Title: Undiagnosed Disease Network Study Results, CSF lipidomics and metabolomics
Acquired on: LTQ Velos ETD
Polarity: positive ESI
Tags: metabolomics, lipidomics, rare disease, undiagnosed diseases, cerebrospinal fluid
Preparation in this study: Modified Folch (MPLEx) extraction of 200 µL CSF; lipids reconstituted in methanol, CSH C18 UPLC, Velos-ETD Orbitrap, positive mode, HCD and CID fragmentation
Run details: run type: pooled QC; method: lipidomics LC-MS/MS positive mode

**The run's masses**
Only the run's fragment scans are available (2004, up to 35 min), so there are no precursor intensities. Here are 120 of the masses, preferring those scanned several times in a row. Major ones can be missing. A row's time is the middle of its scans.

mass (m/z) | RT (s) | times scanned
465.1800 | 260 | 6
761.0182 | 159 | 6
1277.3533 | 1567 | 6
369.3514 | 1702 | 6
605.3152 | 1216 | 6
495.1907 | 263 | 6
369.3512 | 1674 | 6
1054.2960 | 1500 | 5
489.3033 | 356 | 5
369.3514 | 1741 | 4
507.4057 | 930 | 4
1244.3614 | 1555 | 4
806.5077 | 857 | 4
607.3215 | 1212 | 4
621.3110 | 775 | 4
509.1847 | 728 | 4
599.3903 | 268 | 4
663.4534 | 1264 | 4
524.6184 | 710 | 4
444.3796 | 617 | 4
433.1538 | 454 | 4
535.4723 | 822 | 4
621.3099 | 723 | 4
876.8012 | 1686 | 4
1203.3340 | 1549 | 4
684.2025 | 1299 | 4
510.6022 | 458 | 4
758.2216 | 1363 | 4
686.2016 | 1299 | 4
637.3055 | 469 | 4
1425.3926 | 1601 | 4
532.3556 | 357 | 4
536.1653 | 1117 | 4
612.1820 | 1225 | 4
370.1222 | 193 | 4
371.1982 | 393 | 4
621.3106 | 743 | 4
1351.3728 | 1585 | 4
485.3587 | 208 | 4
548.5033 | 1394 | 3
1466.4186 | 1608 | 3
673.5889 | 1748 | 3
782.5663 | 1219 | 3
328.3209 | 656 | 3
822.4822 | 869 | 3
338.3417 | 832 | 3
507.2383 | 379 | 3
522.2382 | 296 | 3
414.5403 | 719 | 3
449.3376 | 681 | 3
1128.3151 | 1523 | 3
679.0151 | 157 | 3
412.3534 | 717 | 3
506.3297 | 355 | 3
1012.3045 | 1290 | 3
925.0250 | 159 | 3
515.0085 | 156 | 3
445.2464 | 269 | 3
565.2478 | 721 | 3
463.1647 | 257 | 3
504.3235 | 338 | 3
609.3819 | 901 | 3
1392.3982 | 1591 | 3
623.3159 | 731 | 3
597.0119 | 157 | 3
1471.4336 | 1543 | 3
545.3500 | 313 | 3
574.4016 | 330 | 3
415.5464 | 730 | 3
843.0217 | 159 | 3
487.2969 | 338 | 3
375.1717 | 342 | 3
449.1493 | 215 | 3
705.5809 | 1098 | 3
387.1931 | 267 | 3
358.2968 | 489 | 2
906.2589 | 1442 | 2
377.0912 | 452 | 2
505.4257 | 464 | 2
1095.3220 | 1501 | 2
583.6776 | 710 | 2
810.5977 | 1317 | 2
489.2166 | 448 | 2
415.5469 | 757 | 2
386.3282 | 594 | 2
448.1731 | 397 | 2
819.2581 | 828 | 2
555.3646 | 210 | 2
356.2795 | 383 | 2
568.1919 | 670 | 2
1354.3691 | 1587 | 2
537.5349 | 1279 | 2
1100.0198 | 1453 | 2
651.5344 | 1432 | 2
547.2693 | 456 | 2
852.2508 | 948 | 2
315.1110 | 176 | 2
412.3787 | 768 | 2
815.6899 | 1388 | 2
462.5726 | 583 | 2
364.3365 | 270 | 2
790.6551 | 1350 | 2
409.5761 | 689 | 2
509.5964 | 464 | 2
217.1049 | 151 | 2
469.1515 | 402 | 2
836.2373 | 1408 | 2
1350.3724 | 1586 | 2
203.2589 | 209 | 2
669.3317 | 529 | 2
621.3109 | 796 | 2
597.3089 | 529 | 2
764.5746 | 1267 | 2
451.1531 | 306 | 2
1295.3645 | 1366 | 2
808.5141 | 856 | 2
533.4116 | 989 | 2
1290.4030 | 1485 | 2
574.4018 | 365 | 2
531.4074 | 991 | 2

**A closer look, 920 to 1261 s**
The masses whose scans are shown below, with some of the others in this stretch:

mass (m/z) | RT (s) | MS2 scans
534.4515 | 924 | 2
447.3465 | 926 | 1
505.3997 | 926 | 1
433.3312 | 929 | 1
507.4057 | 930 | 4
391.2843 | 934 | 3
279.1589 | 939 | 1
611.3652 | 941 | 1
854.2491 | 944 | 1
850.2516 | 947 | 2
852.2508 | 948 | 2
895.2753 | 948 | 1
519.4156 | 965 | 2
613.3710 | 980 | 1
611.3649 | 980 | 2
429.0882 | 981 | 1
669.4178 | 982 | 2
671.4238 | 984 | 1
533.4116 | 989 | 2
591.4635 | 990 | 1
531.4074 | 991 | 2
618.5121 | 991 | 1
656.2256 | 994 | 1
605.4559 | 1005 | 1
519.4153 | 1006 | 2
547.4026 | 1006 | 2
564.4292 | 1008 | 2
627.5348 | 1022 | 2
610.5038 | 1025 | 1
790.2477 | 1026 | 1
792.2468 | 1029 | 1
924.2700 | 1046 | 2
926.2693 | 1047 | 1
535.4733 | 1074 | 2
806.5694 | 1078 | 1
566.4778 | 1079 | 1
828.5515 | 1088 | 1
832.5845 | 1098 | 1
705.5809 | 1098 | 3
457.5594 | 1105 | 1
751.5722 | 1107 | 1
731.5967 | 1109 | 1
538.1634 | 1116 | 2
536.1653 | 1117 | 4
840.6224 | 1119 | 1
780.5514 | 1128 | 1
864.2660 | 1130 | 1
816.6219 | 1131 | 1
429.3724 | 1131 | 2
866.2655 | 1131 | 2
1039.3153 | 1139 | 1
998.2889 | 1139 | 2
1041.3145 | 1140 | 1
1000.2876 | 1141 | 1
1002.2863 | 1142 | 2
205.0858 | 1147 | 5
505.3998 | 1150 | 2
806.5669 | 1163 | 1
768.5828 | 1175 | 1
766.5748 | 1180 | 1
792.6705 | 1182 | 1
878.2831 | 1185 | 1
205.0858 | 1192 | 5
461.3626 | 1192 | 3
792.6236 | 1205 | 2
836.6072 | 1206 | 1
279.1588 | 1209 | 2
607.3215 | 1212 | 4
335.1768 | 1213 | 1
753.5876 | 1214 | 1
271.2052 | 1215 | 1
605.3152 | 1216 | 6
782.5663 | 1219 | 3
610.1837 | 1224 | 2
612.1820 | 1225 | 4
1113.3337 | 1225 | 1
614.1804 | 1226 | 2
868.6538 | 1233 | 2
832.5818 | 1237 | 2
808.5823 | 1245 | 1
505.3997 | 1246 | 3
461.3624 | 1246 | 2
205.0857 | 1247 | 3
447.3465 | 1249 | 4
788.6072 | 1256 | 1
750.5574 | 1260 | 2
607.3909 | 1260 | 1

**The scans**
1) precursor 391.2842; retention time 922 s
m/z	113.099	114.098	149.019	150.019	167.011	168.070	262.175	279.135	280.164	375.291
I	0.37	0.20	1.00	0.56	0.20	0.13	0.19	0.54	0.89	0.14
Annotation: Ion C24H39O4+, likely [M+H]+ of C24H38O4; structure open. Some main peaks are unassigned, so the spectrum may be mixed.

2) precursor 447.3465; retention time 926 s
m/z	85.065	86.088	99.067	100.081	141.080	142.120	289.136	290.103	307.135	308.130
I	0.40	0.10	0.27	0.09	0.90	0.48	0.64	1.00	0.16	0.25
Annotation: Best ion formula, uncertain: C28H47O4+. Some main peaks are unassigned, so the spectrum may be mixed.

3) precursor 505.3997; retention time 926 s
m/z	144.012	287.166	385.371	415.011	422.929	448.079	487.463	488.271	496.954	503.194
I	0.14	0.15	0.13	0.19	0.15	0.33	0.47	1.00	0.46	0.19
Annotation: Best ion formula, uncertain: C30H53N2O4+. A better scan would help confirm this. Some main peaks are unassigned, so the spectrum may be mixed.

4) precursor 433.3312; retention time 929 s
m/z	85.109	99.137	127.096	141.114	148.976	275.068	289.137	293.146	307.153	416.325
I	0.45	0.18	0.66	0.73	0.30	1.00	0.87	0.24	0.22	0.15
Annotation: Best ion formula, uncertain: C27H45O4+. A better scan would help confirm this. Some main peaks are unassigned, so the spectrum may be mixed.

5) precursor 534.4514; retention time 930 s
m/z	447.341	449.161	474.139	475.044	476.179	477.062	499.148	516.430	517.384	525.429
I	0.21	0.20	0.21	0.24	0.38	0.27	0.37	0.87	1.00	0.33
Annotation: Best ion formula, uncertain: C33H60NO4+. A better scan would help confirm this. Some main peaks are unassigned, so the spectrum may be mixed.

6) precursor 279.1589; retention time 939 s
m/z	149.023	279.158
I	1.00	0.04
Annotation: Ion C16H23O4+, likely [M+H]+ of C16H22O4; structure open. Confidence 0.81. Likely class: Benzene and substituted derivatives.
Candidates for C16H22O4 [M+H]+, with the chance of each:
Dibutyl phthalate, CCCCOC(=O)c1ccccc1C(=O)OCCCC 0.30
Diisobutyl phthalate, CC(C)COC(=O)c1ccccc1C(=O)OCC(C)C 0.06
Octyl hydrogen phthalate, CCCCCCCCOC(=O)c1ccccc1C(=O)O 0.05
other 0.59
Peaks:
m/z 279.158 precursor
m/z 149.023 C8H5O3+

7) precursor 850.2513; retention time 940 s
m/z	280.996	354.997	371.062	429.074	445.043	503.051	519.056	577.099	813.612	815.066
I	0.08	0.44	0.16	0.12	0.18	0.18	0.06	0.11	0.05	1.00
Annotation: Likely siloxane background ion. A better scan would help confirm this. Confidence 0.93.

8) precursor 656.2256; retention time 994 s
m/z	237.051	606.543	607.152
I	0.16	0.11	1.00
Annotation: Unknown.

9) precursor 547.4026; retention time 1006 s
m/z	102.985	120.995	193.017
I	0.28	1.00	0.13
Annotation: Best ion formula, uncertain: C30H59O6S+. Confidence 0.88.
Peaks:
m/z 193.017 C6H9O5S+
m/z 120.995 C3H5O3S+
m/z 102.985 C3H3O2S+

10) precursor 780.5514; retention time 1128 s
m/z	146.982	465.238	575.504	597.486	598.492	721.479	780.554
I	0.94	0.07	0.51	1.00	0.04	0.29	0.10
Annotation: Composition C42H80NNaO8P+; not identified further. Confidence 0.98. Likely class: Glycerophospholipids.
Peaks:
m/z 780.554 precursor
m/z 721.479 C39H71NaO8P+ loss of C3H9N
m/z 575.504 C37H67O4+
m/z 465.238 C23H39NaO6P+
m/z 146.982 C2H5NaO4P+

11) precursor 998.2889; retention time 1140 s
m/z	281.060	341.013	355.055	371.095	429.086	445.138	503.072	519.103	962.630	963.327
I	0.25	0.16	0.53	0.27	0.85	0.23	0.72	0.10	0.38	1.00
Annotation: Likely siloxane background ion. A better scan would help confirm this. Confidence 0.93.

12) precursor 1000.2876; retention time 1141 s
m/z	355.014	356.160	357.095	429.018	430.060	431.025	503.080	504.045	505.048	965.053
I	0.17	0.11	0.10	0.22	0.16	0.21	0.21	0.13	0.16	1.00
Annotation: Likely siloxane background ion. A better scan would help confirm this. Confidence 0.93.

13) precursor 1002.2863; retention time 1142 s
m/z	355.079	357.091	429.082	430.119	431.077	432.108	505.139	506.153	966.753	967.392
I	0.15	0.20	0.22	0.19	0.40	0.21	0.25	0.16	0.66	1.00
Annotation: Likely siloxane background ion. A better scan would help confirm this. Confidence 0.93.

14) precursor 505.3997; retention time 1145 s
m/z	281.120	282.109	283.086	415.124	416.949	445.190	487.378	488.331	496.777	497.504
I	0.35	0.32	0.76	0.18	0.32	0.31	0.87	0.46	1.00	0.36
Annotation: Best ion formula, uncertain: C30H53N2O4+. A better scan would help confirm this. Some main peaks are unassigned, so the spectrum may be mixed.

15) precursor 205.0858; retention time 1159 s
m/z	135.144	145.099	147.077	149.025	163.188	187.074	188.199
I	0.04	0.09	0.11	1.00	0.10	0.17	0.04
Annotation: Best ion formula, uncertain: C12H13O3+. A better scan would help confirm this. Some main peaks are unassigned, so the spectrum may be mixed.

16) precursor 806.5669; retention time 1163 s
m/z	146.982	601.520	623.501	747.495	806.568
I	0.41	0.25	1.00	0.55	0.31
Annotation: Probably PC 36:3, C44H82NO8P, as [M+Na]+. Confidence 0.83.
Peaks:
m/z 806.568 precursor
m/z 747.495 C41H73NaO8P+ loss of C3H9N
m/z 601.520 C39H69O4+
m/z 146.982 C2H5NaO4P+

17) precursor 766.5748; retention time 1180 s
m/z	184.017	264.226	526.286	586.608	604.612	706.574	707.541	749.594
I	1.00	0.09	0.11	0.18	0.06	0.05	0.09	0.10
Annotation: Best ion formula, uncertain: C44H81NO7P+. A better scan would help confirm this.

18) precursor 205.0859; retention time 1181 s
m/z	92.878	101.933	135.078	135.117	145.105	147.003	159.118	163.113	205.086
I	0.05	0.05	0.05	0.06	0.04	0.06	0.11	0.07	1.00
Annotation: Best ion formula, uncertain: C12H13O3+. A better scan would help confirm this.

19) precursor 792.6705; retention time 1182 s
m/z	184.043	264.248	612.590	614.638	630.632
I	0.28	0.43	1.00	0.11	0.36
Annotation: Best ion formula, uncertain: C48H90NO7+. A better scan would help confirm this.

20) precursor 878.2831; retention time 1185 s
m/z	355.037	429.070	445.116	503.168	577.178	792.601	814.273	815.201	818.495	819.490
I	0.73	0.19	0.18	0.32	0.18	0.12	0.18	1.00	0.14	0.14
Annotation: Likely siloxane background ion. A better scan would help confirm this. Confidence 0.93.

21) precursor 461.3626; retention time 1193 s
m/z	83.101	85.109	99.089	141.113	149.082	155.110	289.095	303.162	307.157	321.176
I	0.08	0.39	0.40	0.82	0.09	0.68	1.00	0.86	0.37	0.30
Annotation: Composition C29H49O4+; not identified further. A better scan would help confirm this. Some main peaks are unassigned, so the spectrum may be mixed.

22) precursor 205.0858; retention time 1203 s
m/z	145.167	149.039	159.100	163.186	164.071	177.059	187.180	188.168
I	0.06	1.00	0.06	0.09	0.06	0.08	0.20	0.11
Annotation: Composition C12H13O3+; not identified further.

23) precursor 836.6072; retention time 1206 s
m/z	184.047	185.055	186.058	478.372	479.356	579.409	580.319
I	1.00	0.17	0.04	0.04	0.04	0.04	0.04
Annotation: Best ion formula, uncertain: C44H86NO13+. A better scan would help confirm this. Some main peaks are unassigned, so the spectrum may be mixed.

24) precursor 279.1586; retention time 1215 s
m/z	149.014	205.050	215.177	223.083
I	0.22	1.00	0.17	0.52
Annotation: Composition C16H23O4+; not identified further. A better scan would help confirm this. Some main peaks are unassigned, so the spectrum may be mixed.

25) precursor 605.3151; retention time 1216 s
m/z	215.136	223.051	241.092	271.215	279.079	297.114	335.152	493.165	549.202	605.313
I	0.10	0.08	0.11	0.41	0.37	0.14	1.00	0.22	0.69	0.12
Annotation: Composition C33H51O6P2+; not identified further. A better scan would help confirm this.

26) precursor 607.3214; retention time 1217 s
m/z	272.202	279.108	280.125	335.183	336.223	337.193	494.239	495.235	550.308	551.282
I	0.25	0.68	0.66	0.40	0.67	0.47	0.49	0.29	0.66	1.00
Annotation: Best ion formula, uncertain: C33H51O6P2+. The selected precursor is its M+2 isotope peak.

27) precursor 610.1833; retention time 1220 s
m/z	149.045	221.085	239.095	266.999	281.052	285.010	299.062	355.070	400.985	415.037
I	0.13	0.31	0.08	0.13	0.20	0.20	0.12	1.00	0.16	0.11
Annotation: Small ions: 149.045 C5H9O5+.

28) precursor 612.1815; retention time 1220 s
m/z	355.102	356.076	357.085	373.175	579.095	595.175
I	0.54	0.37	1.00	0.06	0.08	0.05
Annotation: Likely siloxane background ion. A better scan would help confirm this. Confidence 0.93.

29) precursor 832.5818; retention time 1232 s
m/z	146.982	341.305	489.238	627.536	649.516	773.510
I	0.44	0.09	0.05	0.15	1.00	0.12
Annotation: Tentatively the lipid PC 38:4 (C46H84NO8P, [M+Na]+). Confidence 0.50.
Peaks:
m/z 773.510 C43H75NaO8P+ loss of C3H9N
m/z 627.536 C41H71O4+
m/z 489.238 C25H39NaO6P+
m/z 341.305 C21H41O3+
m/z 146.982 C2H5NaO4P+

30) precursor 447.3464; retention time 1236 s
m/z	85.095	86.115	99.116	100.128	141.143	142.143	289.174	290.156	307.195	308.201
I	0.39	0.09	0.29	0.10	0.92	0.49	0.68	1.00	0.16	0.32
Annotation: Best ion formula, uncertain: C28H47O4+. Some main peaks are unassigned, so the spectrum may be mixed.

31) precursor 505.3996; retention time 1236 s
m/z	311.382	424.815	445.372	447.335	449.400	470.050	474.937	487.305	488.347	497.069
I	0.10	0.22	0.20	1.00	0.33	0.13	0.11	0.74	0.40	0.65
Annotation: Best ion formula, uncertain: C30H53N2O4+.

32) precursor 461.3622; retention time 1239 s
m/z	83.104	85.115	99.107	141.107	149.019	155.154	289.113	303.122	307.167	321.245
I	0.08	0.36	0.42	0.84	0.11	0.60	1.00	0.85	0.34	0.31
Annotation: Composition C29H49O4+; not identified further. A better scan would help confirm this. Some main peaks are unassigned, so the spectrum may be mixed.

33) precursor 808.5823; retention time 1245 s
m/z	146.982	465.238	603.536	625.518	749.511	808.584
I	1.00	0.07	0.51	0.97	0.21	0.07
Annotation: Best ion formula, uncertain: C44H84NNaO8P+. Confidence 0.77. Likely class: Glycerophospholipids.
Peaks:
m/z 808.584 precursor
m/z 749.511 C41H75NaO8P+ loss of C3H9N
m/z 603.536 C39H71O4+
m/z 465.238 C23H39NaO6P+
m/z 146.982 C2H5NaO4P+

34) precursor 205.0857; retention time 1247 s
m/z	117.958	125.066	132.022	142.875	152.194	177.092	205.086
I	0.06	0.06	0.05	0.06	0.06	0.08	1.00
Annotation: Best ion formula, uncertain: C12H13O3+. A better scan would help confirm this.

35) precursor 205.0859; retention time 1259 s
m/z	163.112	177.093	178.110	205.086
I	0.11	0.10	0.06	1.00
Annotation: Composition C12H13O3+; not identified further. A better scan would help confirm this.

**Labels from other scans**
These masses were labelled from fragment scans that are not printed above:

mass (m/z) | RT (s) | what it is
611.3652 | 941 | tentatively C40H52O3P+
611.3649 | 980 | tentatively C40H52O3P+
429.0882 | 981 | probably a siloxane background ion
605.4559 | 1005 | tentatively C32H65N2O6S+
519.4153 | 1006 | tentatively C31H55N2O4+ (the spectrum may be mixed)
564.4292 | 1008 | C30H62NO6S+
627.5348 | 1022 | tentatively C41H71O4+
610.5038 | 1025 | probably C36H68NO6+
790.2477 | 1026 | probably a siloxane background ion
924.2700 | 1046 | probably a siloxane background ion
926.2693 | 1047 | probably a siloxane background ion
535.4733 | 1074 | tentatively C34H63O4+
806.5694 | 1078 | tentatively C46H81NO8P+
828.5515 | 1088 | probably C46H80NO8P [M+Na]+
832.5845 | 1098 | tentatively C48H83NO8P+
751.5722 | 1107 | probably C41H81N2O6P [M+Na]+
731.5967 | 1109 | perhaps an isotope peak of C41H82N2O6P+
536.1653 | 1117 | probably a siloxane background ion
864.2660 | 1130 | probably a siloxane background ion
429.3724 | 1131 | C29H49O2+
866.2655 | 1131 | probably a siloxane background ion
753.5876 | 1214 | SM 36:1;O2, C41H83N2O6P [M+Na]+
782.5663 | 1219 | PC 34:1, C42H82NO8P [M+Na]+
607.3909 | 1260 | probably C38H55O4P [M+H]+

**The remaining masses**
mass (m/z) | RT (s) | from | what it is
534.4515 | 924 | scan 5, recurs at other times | tentatively C33H60NO4+ (the spectrum may be mixed) (perhaps background, or a peak's tail)
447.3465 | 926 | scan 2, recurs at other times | tentatively C28H47O4+ (the spectrum may be mixed) (perhaps background, or a peak's tail)
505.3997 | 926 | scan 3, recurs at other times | tentatively C30H53N2O4+ (the spectrum may be mixed) (perhaps background, or a peak's tail)
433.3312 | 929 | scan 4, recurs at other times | tentatively C27H45O4+ (the spectrum may be mixed) (perhaps background, or a peak's tail)
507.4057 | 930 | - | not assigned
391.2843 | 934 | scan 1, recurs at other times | probably C24H38O4 [M+H]+ (the spectrum may be mixed) (perhaps background, or a peak's tail)
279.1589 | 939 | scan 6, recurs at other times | probably C16H22O4 [M+H]+ (perhaps background, or a peak's tail)
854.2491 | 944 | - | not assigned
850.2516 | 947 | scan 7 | probably a siloxane background ion
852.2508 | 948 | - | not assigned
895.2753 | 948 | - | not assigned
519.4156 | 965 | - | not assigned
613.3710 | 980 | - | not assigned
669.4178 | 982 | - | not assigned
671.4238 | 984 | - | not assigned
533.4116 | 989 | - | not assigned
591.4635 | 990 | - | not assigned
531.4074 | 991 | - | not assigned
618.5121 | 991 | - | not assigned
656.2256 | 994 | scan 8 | not assigned
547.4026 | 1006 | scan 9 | tentatively C30H59O6S+
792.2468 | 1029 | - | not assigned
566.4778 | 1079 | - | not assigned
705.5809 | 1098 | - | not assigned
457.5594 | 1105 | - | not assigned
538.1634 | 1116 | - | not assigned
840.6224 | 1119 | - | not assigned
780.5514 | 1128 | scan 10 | C42H80NNaO8P+
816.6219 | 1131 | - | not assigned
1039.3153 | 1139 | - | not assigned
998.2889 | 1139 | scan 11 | probably a siloxane background ion
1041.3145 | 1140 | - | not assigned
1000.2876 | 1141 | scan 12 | probably a siloxane background ion
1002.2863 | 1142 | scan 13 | probably a siloxane background ion
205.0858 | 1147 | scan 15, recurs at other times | tentatively C12H13O3+ (the spectrum may be mixed) (perhaps background, or a peak's tail)
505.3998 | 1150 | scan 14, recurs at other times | tentatively C30H53N2O4+ (the spectrum may be mixed) (perhaps background, or a peak's tail)
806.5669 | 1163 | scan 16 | likely PC 36:3, C44H82NO8P [M+Na]+
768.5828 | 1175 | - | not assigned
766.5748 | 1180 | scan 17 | tentatively C44H81NO7P+
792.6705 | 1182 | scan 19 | tentatively C48H90NO7+
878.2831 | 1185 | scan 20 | probably a siloxane background ion
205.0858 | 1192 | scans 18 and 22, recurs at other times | tentatively C12H13O3+ (perhaps background, or a peak's tail)
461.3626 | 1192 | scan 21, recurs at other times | probably C29H49O4+ (the spectrum may be mixed) (perhaps background, or a peak's tail)
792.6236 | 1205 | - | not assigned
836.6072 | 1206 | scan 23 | tentatively C44H86NO13+ (the spectrum may be mixed)
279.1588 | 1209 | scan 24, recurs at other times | probably C16H23O4+ (the spectrum may be mixed) (perhaps background, or a peak's tail)
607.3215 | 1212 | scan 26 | perhaps an isotope peak of C33H51O6P2+
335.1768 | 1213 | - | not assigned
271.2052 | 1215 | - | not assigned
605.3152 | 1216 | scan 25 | probably C33H51O6P2+
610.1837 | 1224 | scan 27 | not assigned
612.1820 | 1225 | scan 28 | probably a siloxane background ion
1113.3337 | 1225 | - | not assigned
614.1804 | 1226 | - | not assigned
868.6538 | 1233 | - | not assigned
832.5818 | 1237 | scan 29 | tentatively PC 38:4, C46H84NO8P [M+Na]+
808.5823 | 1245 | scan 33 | tentatively C44H84NNaO8P+
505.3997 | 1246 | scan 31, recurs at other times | tentatively C30H53N2O4+ (perhaps background, or a peak's tail)
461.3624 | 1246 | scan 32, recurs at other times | probably C29H49O4+ (the spectrum may be mixed) (perhaps background, or a peak's tail)
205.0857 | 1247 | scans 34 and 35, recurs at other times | tentatively C12H13O3+ (perhaps background, or a peak's tail)
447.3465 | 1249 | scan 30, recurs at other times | tentatively C28H47O4+ (the spectrum may be mixed) (perhaps background, or a peak's tail)
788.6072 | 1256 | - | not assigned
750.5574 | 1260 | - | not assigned